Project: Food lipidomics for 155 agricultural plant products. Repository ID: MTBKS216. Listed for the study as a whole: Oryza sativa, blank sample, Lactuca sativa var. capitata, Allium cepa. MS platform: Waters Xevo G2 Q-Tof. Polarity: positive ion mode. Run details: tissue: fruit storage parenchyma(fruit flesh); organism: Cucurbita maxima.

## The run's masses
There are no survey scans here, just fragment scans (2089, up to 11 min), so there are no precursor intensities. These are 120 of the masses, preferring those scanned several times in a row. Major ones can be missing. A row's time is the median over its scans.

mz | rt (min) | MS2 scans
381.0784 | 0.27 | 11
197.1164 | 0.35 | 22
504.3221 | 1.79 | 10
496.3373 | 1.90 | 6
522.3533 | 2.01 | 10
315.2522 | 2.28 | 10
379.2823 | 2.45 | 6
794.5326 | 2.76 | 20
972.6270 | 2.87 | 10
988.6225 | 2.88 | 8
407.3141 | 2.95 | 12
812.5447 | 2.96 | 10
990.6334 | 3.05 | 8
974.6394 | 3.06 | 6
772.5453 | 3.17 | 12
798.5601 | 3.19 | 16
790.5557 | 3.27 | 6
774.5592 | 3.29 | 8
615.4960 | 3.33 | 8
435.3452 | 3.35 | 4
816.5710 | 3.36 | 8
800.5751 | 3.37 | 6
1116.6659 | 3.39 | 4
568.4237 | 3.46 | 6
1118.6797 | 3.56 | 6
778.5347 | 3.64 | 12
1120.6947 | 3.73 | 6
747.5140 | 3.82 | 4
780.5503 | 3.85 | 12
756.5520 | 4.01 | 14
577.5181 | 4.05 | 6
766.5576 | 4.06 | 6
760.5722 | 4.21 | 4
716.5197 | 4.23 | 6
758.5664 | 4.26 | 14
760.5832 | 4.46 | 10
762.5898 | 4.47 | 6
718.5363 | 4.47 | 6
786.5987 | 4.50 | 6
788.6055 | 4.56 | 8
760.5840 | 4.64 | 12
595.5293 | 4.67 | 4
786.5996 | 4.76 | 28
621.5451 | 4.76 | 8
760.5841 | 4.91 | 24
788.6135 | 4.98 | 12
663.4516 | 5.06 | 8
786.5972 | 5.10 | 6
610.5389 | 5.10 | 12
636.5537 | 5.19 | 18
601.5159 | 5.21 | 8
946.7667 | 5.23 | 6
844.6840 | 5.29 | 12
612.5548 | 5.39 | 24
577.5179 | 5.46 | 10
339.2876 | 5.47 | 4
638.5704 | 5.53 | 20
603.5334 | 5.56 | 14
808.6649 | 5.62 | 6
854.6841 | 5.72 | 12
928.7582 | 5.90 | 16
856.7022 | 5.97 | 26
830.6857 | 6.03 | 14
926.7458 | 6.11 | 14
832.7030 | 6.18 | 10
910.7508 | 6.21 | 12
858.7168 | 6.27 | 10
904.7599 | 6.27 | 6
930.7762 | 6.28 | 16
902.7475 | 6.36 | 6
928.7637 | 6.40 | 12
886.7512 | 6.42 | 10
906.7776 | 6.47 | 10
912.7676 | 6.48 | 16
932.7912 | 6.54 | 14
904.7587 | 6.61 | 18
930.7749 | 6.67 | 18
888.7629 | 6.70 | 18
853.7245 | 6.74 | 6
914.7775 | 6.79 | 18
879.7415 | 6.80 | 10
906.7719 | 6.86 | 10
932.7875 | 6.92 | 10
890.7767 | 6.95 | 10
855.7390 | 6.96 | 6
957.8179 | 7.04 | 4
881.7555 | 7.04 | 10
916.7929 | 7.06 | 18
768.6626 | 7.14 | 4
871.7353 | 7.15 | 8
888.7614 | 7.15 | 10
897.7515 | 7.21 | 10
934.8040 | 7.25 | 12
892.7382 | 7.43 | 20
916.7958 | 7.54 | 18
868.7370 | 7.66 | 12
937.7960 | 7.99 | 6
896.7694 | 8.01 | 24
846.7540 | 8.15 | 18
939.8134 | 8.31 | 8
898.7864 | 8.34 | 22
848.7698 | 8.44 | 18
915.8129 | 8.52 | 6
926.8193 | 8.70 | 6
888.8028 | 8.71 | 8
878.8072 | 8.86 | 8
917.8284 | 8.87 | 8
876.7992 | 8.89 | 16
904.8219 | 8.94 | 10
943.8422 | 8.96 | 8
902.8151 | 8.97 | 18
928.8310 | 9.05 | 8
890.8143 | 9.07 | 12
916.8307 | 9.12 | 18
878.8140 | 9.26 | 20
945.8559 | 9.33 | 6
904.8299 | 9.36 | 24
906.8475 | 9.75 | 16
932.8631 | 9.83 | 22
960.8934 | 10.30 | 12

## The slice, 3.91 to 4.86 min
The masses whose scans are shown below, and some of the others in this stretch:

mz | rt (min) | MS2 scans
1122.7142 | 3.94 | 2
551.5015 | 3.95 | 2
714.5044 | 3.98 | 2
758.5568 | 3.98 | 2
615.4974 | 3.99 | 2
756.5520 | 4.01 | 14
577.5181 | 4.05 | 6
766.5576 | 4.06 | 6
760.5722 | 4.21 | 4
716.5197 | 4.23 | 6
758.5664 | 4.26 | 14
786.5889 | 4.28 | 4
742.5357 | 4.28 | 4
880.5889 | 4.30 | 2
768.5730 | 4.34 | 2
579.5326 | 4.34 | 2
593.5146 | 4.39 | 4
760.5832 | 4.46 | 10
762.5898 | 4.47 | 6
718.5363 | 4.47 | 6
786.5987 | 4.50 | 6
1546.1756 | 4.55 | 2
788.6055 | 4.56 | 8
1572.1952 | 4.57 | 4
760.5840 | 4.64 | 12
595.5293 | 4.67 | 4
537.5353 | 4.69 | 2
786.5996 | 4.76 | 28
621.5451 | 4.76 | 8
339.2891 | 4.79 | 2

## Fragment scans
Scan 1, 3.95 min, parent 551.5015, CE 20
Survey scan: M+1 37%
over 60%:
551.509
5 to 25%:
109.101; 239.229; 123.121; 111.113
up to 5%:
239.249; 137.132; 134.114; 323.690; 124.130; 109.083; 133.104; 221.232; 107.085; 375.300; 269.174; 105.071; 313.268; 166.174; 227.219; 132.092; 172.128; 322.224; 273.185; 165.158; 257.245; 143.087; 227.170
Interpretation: By mass alone: 137.132 C10H17+, 109.101 C8H13+. No confident formula. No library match.

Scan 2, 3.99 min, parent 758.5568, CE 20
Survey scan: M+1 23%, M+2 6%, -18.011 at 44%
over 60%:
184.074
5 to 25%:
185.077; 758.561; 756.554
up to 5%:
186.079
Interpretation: Probably PC 34:3, C42H78NO8P, as [M+H]+. What was isolated is the M+2 isotope of that ion. Estimated probability 0.88.

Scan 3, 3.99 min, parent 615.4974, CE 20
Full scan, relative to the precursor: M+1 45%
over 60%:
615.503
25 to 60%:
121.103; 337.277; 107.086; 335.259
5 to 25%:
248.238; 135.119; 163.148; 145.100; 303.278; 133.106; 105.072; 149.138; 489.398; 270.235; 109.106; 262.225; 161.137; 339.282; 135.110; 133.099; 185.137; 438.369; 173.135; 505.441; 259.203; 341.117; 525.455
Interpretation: By mass alone: 163.148 C12H19+, 107.086 C8H11+. No confident formula. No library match.

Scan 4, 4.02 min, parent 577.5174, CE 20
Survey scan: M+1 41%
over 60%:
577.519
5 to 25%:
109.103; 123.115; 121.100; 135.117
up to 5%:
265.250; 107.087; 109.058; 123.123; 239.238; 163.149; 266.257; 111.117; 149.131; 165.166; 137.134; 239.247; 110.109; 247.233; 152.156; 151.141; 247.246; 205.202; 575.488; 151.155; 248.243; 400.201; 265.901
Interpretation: Ion formula probably C37H69O4+. This scan alone may not settle the call.

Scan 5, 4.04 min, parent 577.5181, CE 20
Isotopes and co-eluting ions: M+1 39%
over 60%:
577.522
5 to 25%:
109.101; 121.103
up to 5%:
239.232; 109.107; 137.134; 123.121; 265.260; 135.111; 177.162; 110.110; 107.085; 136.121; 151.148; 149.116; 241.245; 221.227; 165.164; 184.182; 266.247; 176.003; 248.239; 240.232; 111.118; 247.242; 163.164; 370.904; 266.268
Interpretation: Ion formula probably C37H69O4+.

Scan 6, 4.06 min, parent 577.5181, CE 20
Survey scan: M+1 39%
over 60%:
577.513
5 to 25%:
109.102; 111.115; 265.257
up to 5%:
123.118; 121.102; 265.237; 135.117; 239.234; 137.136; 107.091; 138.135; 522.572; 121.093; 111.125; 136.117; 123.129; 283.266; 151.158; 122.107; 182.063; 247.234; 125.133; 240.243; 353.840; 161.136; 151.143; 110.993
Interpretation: By mass alone: 135.117 C10H15+, 125.133 C9H17+, 109.102 C8H13+. No confident formula. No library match.

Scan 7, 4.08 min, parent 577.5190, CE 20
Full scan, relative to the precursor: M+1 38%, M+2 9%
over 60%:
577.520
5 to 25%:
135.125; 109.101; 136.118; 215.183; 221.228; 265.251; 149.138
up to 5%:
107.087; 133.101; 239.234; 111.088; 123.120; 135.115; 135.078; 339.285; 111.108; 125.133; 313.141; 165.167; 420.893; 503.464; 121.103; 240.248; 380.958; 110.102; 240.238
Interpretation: Ion formula probably C37H69O4+.

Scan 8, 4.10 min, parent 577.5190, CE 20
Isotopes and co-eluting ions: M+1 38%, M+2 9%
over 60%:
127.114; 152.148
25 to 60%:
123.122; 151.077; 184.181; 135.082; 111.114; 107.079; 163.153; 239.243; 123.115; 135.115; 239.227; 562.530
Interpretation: Ion formula probably C37H69O4+. This scan alone may not settle the call.

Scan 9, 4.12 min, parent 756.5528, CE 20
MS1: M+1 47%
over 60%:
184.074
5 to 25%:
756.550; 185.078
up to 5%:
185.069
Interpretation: Likely formula C42H78NO8P ([M+H]+, ion C42H79NO8P+). Estimated probability 0.81.
Peak assignments:
  m/z 756.550 C42H79NO8P+ (precursor)
  m/z 184.074 C5H15NO4P+

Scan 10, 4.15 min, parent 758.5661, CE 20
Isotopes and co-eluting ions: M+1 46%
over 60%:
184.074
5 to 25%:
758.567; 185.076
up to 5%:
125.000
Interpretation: Tentatively the lipid PC 34:2 (C42H80NO8P, [M+H]+). Estimated probability 0.54.
Peak assignments:
  m/z 758.567 C42H81NO8P+ (precursor)
  m/z 184.074 C5H15NO4P+

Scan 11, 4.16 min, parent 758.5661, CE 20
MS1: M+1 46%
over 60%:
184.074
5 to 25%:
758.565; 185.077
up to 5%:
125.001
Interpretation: Tentatively the lipid PC 34:2 (C42H80NO8P, [M+H]+). Estimated probability 0.54.
Peak assignments:
  m/z 758.565 C42H81NO8P+ (precursor)
  m/z 184.074 C5H15NO4P+

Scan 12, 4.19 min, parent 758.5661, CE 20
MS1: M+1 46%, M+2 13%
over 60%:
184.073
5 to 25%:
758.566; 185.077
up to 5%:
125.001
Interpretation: Tentatively the lipid PC 34:2 (C42H80NO8P, [M+H]+). Estimated probability 0.54.
Peak assignments:
  m/z 758.566 C42H81NO8P+ (precursor)
  m/z 184.073 C5H15NO4P+

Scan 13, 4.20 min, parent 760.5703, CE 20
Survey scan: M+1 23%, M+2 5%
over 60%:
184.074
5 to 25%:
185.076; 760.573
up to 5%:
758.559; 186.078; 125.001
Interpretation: Probably PC 34:2, C42H80NO8P, as [M+H]+. What was isolated is the M+2 isotope of that ion. Estimated probability 0.80.

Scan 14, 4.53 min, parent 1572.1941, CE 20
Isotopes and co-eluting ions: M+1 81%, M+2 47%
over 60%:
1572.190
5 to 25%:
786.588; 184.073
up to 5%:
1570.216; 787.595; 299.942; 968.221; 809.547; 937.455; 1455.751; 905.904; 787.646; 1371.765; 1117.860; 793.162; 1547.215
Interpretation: Composition C88H169N2O16P2+; not identified further. Another ion of the same compound would help confirm this.

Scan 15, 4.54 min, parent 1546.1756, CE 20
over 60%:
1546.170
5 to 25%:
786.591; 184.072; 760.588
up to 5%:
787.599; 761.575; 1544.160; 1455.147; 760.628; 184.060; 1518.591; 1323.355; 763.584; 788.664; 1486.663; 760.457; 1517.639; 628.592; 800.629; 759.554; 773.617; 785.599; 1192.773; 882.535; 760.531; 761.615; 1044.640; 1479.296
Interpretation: Ion formula probably C84H168N2NaO16P2+. Another ion of the same compound would help confirm this.

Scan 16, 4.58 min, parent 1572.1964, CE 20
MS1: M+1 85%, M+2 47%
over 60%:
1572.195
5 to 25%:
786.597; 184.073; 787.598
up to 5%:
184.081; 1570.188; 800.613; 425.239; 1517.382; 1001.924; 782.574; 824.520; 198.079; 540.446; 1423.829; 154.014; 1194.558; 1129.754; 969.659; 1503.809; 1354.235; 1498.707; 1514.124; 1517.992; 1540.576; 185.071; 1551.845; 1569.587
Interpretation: Ion formula probably C88H169N2O16P2+. Another ion of the same compound would help confirm this.

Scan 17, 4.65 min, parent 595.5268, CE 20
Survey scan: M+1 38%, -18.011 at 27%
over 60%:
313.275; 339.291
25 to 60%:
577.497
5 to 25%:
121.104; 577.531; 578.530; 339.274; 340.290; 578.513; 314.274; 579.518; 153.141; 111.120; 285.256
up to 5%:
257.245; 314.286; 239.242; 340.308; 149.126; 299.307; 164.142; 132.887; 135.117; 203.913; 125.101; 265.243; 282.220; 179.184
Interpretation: Likely formula C37H70O5 ([M+H]+, ion C37H71O5+). Estimated probability 0.97. Likely class: Glycerolipids.
Peak assignments:
  m/z 339.291 C21H39O3+
  m/z 313.275 C19H37O3+

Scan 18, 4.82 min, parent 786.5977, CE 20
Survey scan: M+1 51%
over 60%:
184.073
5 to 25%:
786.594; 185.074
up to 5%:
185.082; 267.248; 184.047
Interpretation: Lipid: PC 36:2 (C44H84NO8P, [M+H]+).
Peak assignments:
  m/z 786.594 C44H85NO8P+ (precursor)
  m/z 184.073 C5H15NO4P+

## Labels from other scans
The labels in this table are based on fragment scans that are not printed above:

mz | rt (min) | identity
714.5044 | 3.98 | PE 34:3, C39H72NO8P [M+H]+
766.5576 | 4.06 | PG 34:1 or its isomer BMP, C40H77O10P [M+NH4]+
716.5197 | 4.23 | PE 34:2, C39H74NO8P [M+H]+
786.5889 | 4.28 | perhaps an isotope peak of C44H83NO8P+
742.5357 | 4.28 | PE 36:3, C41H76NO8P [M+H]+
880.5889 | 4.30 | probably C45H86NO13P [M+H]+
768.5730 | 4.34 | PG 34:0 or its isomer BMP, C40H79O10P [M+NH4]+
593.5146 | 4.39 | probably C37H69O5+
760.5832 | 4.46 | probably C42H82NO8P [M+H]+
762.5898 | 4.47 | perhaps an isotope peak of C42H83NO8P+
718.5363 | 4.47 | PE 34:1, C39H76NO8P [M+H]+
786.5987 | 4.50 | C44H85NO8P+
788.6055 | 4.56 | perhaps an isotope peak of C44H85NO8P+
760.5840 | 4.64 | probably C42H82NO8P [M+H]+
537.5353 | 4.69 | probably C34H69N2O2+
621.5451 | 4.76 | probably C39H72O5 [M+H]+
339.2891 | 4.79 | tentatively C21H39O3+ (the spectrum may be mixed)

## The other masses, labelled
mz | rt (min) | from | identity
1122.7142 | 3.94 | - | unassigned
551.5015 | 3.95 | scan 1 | unassigned
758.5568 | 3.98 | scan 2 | perhaps an isotope peak of C42H79NO8P+
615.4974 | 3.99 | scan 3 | unassigned
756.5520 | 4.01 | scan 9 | probably C42H78NO8P [M+H]+
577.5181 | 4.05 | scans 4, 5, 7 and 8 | tentatively C37H69O4+
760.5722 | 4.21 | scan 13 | perhaps an isotope peak of C42H81NO8P+
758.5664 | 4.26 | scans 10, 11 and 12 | tentatively PC 34:2, C42H80NO8P [M+H]+
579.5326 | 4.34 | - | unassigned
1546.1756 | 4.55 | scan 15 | tentatively C84H168N2NaO16P2+
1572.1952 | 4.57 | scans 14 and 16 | probably C88H169N2O16P2+
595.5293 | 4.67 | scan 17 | probably C37H70O5 [M+H]+
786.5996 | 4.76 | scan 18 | PC 36:2, C44H84NO8P [M+H]+